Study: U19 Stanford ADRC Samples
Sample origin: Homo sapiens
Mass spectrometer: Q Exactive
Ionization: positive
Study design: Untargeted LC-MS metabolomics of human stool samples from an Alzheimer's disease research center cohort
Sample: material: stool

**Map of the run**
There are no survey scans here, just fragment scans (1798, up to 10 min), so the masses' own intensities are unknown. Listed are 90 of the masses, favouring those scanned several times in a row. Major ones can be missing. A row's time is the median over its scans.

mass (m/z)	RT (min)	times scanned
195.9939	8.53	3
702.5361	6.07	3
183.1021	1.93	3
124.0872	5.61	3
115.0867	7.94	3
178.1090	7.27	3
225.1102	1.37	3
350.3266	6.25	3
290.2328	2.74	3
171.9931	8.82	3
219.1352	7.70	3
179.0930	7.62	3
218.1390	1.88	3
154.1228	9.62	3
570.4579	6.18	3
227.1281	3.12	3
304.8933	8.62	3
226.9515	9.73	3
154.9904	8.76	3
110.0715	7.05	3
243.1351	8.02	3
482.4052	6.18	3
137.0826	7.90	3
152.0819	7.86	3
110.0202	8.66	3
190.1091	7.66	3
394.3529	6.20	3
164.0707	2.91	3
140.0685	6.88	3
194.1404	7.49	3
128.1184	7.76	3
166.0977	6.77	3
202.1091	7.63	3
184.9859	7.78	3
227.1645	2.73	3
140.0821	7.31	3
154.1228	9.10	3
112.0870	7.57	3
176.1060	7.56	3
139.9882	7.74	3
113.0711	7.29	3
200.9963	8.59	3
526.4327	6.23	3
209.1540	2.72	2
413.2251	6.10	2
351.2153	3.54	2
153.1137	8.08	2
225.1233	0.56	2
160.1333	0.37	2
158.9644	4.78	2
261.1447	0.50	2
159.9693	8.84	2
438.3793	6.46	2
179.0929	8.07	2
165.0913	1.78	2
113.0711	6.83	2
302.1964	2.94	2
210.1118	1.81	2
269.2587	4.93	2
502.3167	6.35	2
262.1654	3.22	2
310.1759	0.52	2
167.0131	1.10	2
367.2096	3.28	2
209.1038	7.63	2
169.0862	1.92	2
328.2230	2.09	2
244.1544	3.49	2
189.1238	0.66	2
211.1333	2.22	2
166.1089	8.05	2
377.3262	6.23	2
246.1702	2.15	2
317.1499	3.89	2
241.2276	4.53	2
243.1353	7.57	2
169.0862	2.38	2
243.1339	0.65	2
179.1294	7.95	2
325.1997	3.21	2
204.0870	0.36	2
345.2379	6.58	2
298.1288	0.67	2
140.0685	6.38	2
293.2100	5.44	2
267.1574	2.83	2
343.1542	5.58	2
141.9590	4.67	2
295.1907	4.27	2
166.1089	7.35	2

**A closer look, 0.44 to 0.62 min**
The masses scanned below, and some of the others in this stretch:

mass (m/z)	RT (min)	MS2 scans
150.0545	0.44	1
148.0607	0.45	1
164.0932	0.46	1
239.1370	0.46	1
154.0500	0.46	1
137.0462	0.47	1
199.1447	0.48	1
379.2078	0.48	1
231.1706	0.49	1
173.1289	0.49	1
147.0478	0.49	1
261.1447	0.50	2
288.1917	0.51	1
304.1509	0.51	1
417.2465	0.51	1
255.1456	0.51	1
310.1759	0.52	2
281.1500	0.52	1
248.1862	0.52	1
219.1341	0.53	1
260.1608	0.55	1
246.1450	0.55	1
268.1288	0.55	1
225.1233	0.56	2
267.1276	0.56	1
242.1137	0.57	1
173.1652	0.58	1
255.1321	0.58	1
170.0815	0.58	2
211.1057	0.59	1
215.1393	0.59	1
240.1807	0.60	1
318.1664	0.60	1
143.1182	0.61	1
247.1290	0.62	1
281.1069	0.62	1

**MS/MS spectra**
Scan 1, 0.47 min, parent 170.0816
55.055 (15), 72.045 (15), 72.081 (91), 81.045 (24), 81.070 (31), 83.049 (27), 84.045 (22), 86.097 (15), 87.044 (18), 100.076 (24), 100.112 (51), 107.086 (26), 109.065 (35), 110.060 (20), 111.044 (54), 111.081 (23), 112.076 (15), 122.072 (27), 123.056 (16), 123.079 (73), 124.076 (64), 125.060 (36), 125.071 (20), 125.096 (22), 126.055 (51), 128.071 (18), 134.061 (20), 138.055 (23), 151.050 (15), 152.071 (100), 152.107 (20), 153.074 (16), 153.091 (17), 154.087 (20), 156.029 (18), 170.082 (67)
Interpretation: Losses from the precursor: H2O to 152.071, CH4O to 138.055, CH3NO to 125.060, CH2O2 to 124.076. By mass alone: 154.087 C8H12NO2+, 152.071 C8H10NO2+, 138.055 C7H8NO2+, 128.071 C6H10NO2+, 126.055 C6H8NO2+, 125.071 C6H9N2O+, 125.060 C7H9O2+, 124.076 C7H10NO+, 123.056 C6H7N2O+, 122.072 C6H8N3+, 112.076 C6H10NO+, 111.081 C7H11O+, 111.044 C6H7O2+, 110.060 C6H8NO+, 109.065 C7H9O+, 107.086 C8H11+, 100.076 C5H10NO+, 87.044 C4H7O2+, 84.045 C4H6NO+, 83.049 C5H7O+, 81.070 C6H9+, 72.081 C4H10N+, 72.045 C3H6NO+, 55.055 C4H7+. Possible markers: 84.045 (glutamate or glutamine fragment).

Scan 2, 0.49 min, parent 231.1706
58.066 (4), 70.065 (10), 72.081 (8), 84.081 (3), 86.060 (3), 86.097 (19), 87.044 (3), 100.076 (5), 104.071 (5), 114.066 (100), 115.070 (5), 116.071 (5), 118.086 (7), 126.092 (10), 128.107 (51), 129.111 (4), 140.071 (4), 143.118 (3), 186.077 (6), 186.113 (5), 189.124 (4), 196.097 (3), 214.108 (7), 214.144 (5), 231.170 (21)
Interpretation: Best ion formula, uncertain: C11H23N2O3+.

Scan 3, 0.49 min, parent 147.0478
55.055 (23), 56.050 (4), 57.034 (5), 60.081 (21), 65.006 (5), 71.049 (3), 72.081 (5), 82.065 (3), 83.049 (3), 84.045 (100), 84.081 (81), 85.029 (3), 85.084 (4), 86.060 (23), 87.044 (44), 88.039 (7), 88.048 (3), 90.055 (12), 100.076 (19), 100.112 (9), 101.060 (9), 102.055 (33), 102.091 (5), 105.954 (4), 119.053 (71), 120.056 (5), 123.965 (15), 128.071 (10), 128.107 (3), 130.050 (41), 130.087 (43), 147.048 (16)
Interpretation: Losses from the precursor: CO to 119.053. By mass alone: 101.060 C5H9O2+, 87.044 C4H7O2+, 86.060 C4H8NO+, 84.045 C4H6NO+, 55.055 C4H7+. Possible markers: 84.045 (glutamate or glutamine fragment).

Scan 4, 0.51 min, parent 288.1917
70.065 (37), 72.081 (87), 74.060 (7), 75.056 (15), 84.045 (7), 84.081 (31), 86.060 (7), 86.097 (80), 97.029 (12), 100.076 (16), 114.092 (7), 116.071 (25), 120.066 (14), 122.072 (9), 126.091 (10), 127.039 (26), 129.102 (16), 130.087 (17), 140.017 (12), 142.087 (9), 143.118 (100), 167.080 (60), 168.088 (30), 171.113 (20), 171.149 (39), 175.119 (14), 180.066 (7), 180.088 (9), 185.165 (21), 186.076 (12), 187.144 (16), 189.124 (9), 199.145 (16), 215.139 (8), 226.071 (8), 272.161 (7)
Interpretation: Likely formula C13H25N3O4 ([M+H]+, ion C13H26N3O4+). A better scan would help confirm this. Estimated probability 0.91.
Peak formulas, by exact mass:
- m/z 70.065 C4H8N+
- m/z 72.081 C4H10N+
- m/z 74.060 C3H8NO+
- m/z 75.056 C2H7N2O+
- m/z 84.045 C4H6NO+
- m/z 84.081 C5H10N+
- m/z 86.060 C4H8NO+
- m/z 86.097 C5H12N+
- m/z 97.029 C5H5O2+
- m/z 100.076 C5H10NO+
- m/z 114.092 C6H12NO+
- m/z 116.071 C5H10NO2+
- m/z 120.066 C4H10NO3+
- m/z 122.072 C6H8N3+
- m/z 126.091 C7H12NO+
- m/z 127.039 C6H7O3+
- m/z 129.102 C6H13N2O+
- m/z 130.087 C6H12NO2+
- m/z 142.087 C7H12NO2+
- m/z 143.118 C7H15N2O+
- m/z 171.113 C8H15N2O2+
- m/z 171.149 C9H19N2O+
- m/z 185.165 C10H21N2O+
- m/z 186.076 C8H12NO4+
- m/z 187.144 C9H19N2O2+
- m/z 189.124 C8H17N2O3+ loss of C5H9NO
- m/z 199.145 C10H19N2O2+ loss of C3H7NO2
- m/z 215.139 C10H19N2O3+ loss of C3H7NO
- m/z 272.161 C12H22N3O4+ loss of CH4

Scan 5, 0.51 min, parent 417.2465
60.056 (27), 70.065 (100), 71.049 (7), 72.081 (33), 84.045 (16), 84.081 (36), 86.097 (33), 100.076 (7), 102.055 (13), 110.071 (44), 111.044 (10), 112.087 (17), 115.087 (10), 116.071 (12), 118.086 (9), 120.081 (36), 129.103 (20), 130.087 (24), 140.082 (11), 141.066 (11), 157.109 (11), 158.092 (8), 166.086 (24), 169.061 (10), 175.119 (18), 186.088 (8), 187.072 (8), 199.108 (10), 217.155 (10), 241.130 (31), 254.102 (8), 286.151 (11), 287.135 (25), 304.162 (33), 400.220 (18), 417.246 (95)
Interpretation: Likely formula C17H32N6O6 ([M+H]+, ion C17H33N6O6+). Estimated probability 0.96.
Peak formulas, by exact mass:
- m/z 70.065 C4H8N+
- m/z 71.049 C4H7O+
- m/z 72.081 C4H10N+
- m/z 84.045 C4H6NO+
- m/z 84.081 C5H10N+
- m/z 86.097 C5H12N+
- m/z 100.076 C5H10NO+
- m/z 102.055 C4H8NO2+
- m/z 110.071 C5H8N3+
- m/z 111.044 C6H7O2+
- m/z 112.087 C5H10N3+
- m/z 115.087 C5H11N2O+
- m/z 116.071 C5H10NO2+
- m/z 118.086 C5H12NO2+
- m/z 120.081 C8H10N+
- m/z 129.103 C6H13N2O+
- m/z 130.087 C6H12NO2+
- m/z 140.082 C6H10N3O+
- m/z 141.066 C6H9N2O2+
- m/z 157.109 C6H13N4O+
- m/z 158.092 C6H12N3O2+
- m/z 166.086 C9H12NO2+
- m/z 169.061 C7H9N2O3+
- m/z 175.119 C6H15N4O2+
- m/z 186.088 C7H12N3O3+
- m/z 187.072 C7H11N2O4+
- m/z 199.108 C9H15N2O3+
- m/z 217.155 C10H21N2O3+
- m/z 241.130 C10H17N4O3+
- m/z 254.102 C12H16NO5+
- m/z 286.151 C11H20N5O4+
- m/z 287.135 C11H19N4O5+
- m/z 304.162 C11H22N5O5+
- m/z 400.220 C17H30N5O6+ loss of NH3
- m/z 417.246 C17H33N6O6+ (precursor)

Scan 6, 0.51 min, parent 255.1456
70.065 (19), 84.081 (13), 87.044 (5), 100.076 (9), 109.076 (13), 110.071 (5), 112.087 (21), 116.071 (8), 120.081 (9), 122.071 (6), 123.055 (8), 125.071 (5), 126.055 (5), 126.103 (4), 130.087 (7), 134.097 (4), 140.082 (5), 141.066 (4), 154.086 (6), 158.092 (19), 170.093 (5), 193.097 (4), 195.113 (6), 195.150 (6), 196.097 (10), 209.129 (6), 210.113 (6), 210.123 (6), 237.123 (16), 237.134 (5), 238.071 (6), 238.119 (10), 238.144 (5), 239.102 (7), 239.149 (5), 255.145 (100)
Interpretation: Best ion formula, uncertain: C11H19N4O3+. Estimated probability 0.86.
Possible structures for C11H18N4O3 [M+H]+ (probability):
- NC(=O)CN1CCC(NC(=O)C2CCCN2)C1=O (0.07)
- Argpyrimidine, Cc1nc(NCCCC(N)C(=O)O)nc(C)c1O (0.03)
- not listed (0.90)
Peak formulas, by exact mass:
- m/z 70.065 C4H8N+
- m/z 84.081 C5H10N+
- m/z 87.044 C4H7O2+
- m/z 100.076 C5H10NO+
- m/z 109.076 C6H9N2+
- m/z 110.071 C5H8N3+
- m/z 112.087 C5H10N3+
- m/z 116.071 C5H10NO2+
- m/z 120.081 C8H10N+
- m/z 122.071 C6H8N3+
- m/z 123.055 C6H7N2O+
- m/z 125.071 C6H9N2O+
- m/z 126.055 C6H8NO2+
- m/z 126.103 C6H12N3+
- m/z 130.087 C6H12NO2+
- m/z 134.097 C9H12N+
- m/z 140.082 C6H10N3O+
- m/z 141.066 C6H9N2O2+
- m/z 154.086 C8H12NO2+
- m/z 158.092 C6H12N3O2+ loss of C5H7NO
- m/z 170.093 C7H12N3O2+ loss of C4H7NO
- m/z 193.097 C10H13N2O2+ loss of CH6N2O
- m/z 195.113 C10H15N2O2+ loss of CH4N2O
- m/z 196.097 C10H14NO3+ loss of CH5N3
- m/z 237.134 C11H17N4O2+ loss of H2O
- m/z 238.119 C11H16N3O3+ loss of NH3
- m/z 238.144 C11H18N4O2+•
- m/z 255.145 C11H19N4O3+ (precursor)

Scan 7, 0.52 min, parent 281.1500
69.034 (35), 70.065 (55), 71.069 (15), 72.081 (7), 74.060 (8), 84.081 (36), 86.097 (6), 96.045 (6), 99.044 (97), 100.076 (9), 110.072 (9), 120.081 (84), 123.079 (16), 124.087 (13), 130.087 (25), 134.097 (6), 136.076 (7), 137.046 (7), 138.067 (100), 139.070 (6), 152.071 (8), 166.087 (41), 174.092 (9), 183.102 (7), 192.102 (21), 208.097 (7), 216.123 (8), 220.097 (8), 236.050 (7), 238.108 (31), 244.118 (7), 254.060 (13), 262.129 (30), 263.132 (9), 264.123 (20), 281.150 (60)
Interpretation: Likely formula C14H20N2O4 ([M+H]+, ion C14H21N2O4+). A better scan would help confirm this. Estimated probability 0.89.
Possible structures for C14H20N2O4 [M+H]+ (probability):
- Val-Tyr, CC(C)C(N)C(=O)NC(Cc1ccc(O)cc1)C(=O)O (0.13)
- Tyrosyl-Valine, CC(C)C(NC(=O)C(N)Cc1ccc(O)cc1)C(=O)O (0.06)
- not listed (0.81)
Peak formulas, by exact mass:
- m/z 69.034 C4H5O+
- m/z 70.065 C4H8N+
- m/z 72.081 C4H10N+
- m/z 74.060 C3H8NO+
- m/z 84.081 C5H10N+
- m/z 86.097 C5H12N+
- m/z 96.045 C5H6NO+
- m/z 99.044 C5H7O2+
- m/z 100.076 C5H10NO+
- m/z 120.081 C8H10N+
- m/z 130.087 C6H12NO2+
- m/z 134.097 C9H12N+
- m/z 136.076 C8H10NO+
- m/z 152.071 C8H10NO2+
- m/z 166.087 C9H12NO2+
- m/z 174.092 C11H12NO+
- m/z 183.102 C10H15O3+ loss of C4H6N2O
- m/z 192.102 C11H14NO2+ loss of C3H7NO2
- m/z 208.097 C11H14NO3+ loss of C3H7NO
- m/z 216.123 C10H18NO4+ loss of C4H3N
- m/z 220.097 C12H14NO3+ loss of C2H7NO
- m/z 238.108 C12H16NO4+ loss of C2H5N
- m/z 264.123 C14H18NO4+ loss of NH3
- m/z 281.150 C14H21N2O4+ (precursor)

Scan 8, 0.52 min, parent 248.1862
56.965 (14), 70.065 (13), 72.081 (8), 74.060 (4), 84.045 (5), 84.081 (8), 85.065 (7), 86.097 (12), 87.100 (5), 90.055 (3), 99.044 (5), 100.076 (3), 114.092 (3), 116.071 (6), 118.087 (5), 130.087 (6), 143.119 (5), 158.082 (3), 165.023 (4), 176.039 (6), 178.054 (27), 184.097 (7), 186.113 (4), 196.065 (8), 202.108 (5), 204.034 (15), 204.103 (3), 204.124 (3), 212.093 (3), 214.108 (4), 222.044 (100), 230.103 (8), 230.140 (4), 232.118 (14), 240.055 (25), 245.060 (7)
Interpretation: By mass alone: 130.087 C6H12NO2+, 116.071 C5H10NO2+, 86.097 C5H12N+, 85.065 C5H9O+, 84.081 C5H10N+, 72.081 C4H10N+, 70.065 C4H8N+.

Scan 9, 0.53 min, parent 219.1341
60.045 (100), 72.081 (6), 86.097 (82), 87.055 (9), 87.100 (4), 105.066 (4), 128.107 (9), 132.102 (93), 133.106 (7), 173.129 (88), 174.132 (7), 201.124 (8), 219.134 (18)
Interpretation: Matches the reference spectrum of Serylleucine. Formula C9H18N2O4, ion [M+H]+, structure CC(C)CC(NC(=O)C(N)CO)C(=O)O. The spectrum does not separate it from Ser-Ile (CCC(C)C(NC(=O)C(N)CO)C(=O)O).
Peak formulas, by exact mass:
- m/z 60.045 C2H6NO+
- m/z 72.081 C4H10N+
- m/z 86.097 C5H12N+
- m/z 87.055 C3H7N2O+
- m/z 105.066 C3H9N2O2+
- m/z 128.107 C7H14NO+ loss of C2H5NO3
- m/z 132.102 C6H14NO2+ loss of C3H5NO2
- m/z 173.129 C8H17N2O2+ loss of CH2O2
- m/z 201.124 C9H17N2O3+ loss of H2O
- m/z 219.134 C9H19N2O4+ (precursor)

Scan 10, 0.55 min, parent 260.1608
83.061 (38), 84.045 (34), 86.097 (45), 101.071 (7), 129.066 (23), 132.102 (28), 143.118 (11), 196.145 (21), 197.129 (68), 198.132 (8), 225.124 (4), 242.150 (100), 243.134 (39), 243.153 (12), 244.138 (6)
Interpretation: Likely formula C11H21N3O4 ([M+H]+, ion C11H22N3O4+). Estimated probability 1.00.
Possible structures for C11H21N3O4 [M+H]+ (probability):
- Gln-Ile, CCC(C)C(NC(=O)C(N)CCC(N)=O)C(=O)O (0.10)
- Gln-Leu, CC(C)CC(NC(=O)C(N)CCC(N)=O)C(=O)O (0.06)
- not listed (0.84)
Peak formulas, by exact mass:
- m/z 83.061 C4H7N2+
- m/z 84.045 C4H6NO+
- m/z 86.097 C5H12N+
- m/z 101.071 C4H9N2O+
- m/z 129.066 C5H9N2O2+
- m/z 132.102 C6H14NO2+
- m/z 143.118 C7H15N2O+
- m/z 196.145 C10H18N3O+ loss of CH2O2 + H2O
- m/z 197.129 C10H17N2O2+ loss of CH5NO2
- m/z 225.124 C11H17N2O3+ loss of H2O + NH3
- m/z 242.150 C11H20N3O3+ loss of H2O
- m/z 243.134 C11H19N2O4+ loss of NH3

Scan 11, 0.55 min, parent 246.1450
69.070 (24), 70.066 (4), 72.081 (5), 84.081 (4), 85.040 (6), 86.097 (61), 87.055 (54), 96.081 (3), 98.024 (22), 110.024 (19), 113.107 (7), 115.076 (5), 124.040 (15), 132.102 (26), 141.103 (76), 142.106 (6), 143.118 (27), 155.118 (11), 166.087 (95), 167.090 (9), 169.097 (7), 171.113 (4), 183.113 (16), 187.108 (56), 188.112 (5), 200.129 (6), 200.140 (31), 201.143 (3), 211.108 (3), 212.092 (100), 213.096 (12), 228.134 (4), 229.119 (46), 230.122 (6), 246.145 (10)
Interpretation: Likely formula C10H19N3O4 ([M+H]+, ion C10H20N3O4+). Estimated probability 0.99.
Possible structures for C10H19N3O4 [M+H]+ (probability):
- Asparaginyl-Isoleucine, CCC(C)C(NC(=O)C(N)CC(N)=O)C(=O)O (0.18)
- Asn-Leu, CC(C)CC(NC(=O)C(N)CC(N)=O)C(=O)O (0.04)
- not listed (0.78)
Peak formulas, by exact mass:
- m/z 69.070 C5H9+
- m/z 70.066 C4H8N+
- m/z 72.081 C4H10N+
- m/z 84.081 C5H10N+
- m/z 85.040 C3H5N2O+
- m/z 86.097 C5H12N+
- m/z 87.055 C3H7N2O+
- m/z 98.024 C4H4NO2+
- m/z 110.024 C5H4NO2+
- m/z 113.107 C6H13N2+
- m/z 115.076 C6H11O2+
- m/z 124.040 C6H6NO2+
- m/z 132.102 C6H14NO2+
- m/z 141.103 C7H13N2O+
- m/z 143.118 C7H15N2O+
- m/z 155.118 C8H15N2O+ loss of C2H5NO3
- m/z 166.087 C9H12NO2+
- m/z 169.097 C8H13N2O2+ loss of C2H7NO2
- m/z 183.113 C9H15N2O2+ loss of CH5NO2
- m/z 187.108 C8H15N2O3+ loss of C2H5NO
- m/z 200.140 C9H18N3O2+ loss of CH2O2
- m/z 229.119 C10H17N2O4+ loss of NH3
- m/z 246.145 C10H20N3O4+ (precursor)

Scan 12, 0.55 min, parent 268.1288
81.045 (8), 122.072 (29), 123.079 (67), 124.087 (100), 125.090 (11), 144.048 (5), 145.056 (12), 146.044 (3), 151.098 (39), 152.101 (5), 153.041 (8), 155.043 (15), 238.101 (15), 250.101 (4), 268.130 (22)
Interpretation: Losses from the precursor: C6H10O4 to 122.072. By mass alone: 151.098 C7H11N4+, 124.087 C6H10N3+, 122.072 C6H8N3+, 81.045 C4H5N2+.

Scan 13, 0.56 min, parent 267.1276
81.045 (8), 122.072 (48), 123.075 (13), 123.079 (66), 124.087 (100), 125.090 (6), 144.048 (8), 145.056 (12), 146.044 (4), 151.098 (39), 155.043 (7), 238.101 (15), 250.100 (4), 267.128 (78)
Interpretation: Best ion formula, uncertain: C12H19N4OS+. Estimated probability 0.67.
Peak formulas, by exact mass:
- m/z 81.045 C4H5N2+
- m/z 122.072 C6H8N3+
- m/z 123.079 C6H9N3+•
- m/z 124.087 C6H10N3+
- m/z 144.048 C6H10NOS+
- m/z 151.098 C7H11N4+
- m/z 238.101 C11H16N3OS+ loss of CH3N
- m/z 267.128 C12H19N4OS+ (precursor)

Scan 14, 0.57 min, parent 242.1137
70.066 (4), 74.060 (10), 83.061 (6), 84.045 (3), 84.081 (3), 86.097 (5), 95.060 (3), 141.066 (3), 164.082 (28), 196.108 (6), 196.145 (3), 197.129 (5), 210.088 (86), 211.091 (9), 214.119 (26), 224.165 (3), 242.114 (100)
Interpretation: Likely formula C10H15N3O4 ([M+H]+, ion C10H16N3O4+). Estimated probability 0.95.
Possible structures for C10H15N3O4 [M+H]+ (probability):
- COCCC(=O)NC(Cc1cnc[nH]1)C(=O)O (0.34)
- 2-imino-3-methylene-5-(carboxy-threoninyl)pyrrolidine, C=C1CC(C(=O)NC(C(=O)O)C(C)O)NC1=N (0.04)
- not listed (0.62)
Peak formulas, by exact mass:
- m/z 70.066 C4H8N+
- m/z 74.060 C3H8NO+
- m/z 83.061 C4H7N2+
- m/z 86.097 C5H12N+
- m/z 164.082 C8H10N3O+ loss of C2H6O3
- m/z 196.108 C9H14N3O2+ loss of CH2O2
- m/z 210.088 C9H12N3O3+ loss of CH4O
- m/z 214.119 C9H16N3O3+ loss of CO
- m/z 242.114 C10H16N3O4+ (precursor)

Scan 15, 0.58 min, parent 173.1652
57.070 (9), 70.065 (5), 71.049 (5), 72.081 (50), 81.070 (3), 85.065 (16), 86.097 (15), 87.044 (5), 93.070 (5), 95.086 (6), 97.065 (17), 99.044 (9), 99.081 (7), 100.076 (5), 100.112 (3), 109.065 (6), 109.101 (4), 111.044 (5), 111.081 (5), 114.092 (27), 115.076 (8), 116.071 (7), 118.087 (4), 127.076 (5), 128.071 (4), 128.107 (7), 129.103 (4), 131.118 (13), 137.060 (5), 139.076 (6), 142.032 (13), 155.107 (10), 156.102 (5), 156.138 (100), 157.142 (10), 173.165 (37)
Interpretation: Likely formula C9H20N2O ([M+H]+, ion C9H21N2O+). Estimated probability 0.89. Class: Carboximidic acids and derivatives. A better scan would help confirm this.
Peak formulas, by exact mass:
- m/z 57.070 C4H9+
- m/z 70.065 C4H8N+
- m/z 71.049 C4H7O+
- m/z 72.081 C4H10N+
- m/z 85.065 C5H9O+ loss of C4H12N2
- m/z 86.097 C5H12N+ loss of C4H9NO
- m/z 93.070 C7H9+
- m/z 95.086 C7H11+
- m/z 99.081 C6H11O+ loss of C3H10N2
- m/z 100.076 C5H10NO+ loss of C4H11N
- m/z 109.101 C8H13+
- m/z 114.092 C6H12NO+ loss of C3H9N
- m/z 128.107 C7H14NO+ loss of C2H7N
- m/z 131.118 C6H15N2O+ loss of C3H6
- m/z 156.138 C9H18NO+ loss of NH3
- m/z 173.165 C9H21N2O+ (precursor)

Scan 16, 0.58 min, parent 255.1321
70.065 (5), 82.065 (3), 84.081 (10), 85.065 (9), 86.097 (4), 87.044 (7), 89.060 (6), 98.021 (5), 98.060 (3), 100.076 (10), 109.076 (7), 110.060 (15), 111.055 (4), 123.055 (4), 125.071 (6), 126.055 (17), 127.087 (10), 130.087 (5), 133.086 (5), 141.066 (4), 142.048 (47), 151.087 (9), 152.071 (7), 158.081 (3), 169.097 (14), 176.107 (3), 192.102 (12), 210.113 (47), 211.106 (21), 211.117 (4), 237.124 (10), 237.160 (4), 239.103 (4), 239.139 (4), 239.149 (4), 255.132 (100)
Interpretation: Likely formula C10H20N2O4 ([M+Na]+, ion C10H20N2NaO4+). A better scan would help confirm this. Estimated probability 0.92.
Peak formulas, by exact mass:
- m/z 70.065 C4H8N+
- m/z 82.065 C5H8N+
- m/z 84.081 C5H10N+
- m/z 85.065 C5H9O+
- m/z 86.097 C5H12N+
- m/z 87.044 C4H7O2+
- m/z 89.060 C4H9O2+
- m/z 98.021 C2H5NNaO2+
- m/z 98.060 C5H8NO+
- m/z 100.076 C5H10NO+
- m/z 109.076 C6H9N2+
- m/z 110.060 C6H8NO+
- m/z 111.055 C5H7N2O+
- m/z 123.055 C6H7N2O+
- m/z 125.071 C6H9N2O+
- m/z 126.055 C6H8NO2+
- m/z 127.087 C6H11N2O+
- m/z 130.087 C6H12NO2+
- m/z 133.086 C6H13O3+
- m/z 141.066 C6H9N2O2+
- m/z 142.048 C4H9NNaO3+
- m/z 151.087 C8H11N2O+
- m/z 152.071 C8H10NO2+
- m/z 158.081 C7H12NO3+ loss of C3H8NNaO
- m/z 169.097 C8H13N2O2+
- m/z 211.106 C8H16N2NaO3+ loss of C2H4O
- m/z 255.132 C10H20N2NaO4+ (precursor)

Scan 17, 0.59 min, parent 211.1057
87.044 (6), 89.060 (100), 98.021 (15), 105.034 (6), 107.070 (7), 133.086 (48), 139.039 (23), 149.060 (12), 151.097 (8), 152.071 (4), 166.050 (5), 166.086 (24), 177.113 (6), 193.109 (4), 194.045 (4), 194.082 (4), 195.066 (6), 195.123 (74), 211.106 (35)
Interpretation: Best ion formula, uncertain: C8H16N2NaO3+. This ion alone may not settle the call. Estimated probability 0.52.
Peak formulas, by exact mass:
- m/z 87.044 C4H7O2+
- m/z 89.060 C4H9O2+
- m/z 98.021 C2H5NNaO2+
- m/z 105.034 C7H5O+
- m/z 107.070 C4H11O3+
- m/z 133.086 C6H13O3+ loss of C2H3N2Na
- m/z 211.106 C8H16N2NaO3+ (precursor)

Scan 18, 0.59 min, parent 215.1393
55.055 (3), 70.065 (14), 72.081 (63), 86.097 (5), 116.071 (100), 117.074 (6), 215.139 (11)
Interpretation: Level 2: Valylproline | C10H18N2O3 | [M+H]+ | CC(C)C(N)C(=O)N1CCCC1C(=O)O.
Peak formulas, by exact mass:
- m/z 55.055 C4H7+
- m/z 70.065 C4H8N+ pyrrolinium (proline/pyrrolidine immonium)
- m/z 72.081 C4H10N+ valine immonium
- m/z 86.097 C5H12N+
- m/z 116.071 C5H10NO2+ (piece *N1CCCC1C(=O)O)
- m/z 215.139 C10H19N2O3+ (precursor)

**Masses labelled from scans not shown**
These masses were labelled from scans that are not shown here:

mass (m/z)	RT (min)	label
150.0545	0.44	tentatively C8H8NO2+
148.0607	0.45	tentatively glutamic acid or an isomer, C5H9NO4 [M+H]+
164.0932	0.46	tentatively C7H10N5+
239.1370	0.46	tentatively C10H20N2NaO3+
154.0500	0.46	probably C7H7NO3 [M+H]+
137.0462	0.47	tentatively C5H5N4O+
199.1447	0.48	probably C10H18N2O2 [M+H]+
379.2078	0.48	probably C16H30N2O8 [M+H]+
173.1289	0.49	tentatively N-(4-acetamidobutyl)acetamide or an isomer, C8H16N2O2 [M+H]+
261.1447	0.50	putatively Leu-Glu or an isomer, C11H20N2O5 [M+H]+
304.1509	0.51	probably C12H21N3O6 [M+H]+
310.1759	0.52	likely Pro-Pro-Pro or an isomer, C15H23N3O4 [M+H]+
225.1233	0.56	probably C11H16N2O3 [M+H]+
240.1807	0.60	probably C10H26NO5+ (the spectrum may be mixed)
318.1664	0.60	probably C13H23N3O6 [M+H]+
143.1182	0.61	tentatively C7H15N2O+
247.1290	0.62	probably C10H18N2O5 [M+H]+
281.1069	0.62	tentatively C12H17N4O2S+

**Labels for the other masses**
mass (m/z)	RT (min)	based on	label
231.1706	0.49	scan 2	tentatively C11H23N2O3+
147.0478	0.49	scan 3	unlabelled
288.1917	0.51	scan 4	probably C13H25N3O4 [M+H]+
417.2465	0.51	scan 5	probably C17H32N6O6 [M+H]+
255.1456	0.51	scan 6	tentatively C11H19N4O3+
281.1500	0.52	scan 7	probably C14H20N2O4 [M+H]+
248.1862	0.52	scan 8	unlabelled
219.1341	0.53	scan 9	putatively Serylleucine or an isomer, C9H18N2O4 [M+H]+
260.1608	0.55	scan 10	probably C11H21N3O4 [M+H]+
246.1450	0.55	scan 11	probably C10H19N3O4 [M+H]+
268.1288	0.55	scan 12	unlabelled
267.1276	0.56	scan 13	tentatively C12H19N4OS+
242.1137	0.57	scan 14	probably C10H15N3O4 [M+H]+
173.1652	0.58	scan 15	probably C9H20N2O [M+H]+
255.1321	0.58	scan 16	probably C10H20N2O4 [M+Na]+
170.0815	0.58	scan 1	unlabelled
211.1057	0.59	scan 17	tentatively C8H16N2NaO3+
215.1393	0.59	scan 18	putatively Valylproline, C10H18N2O3 [M+H]+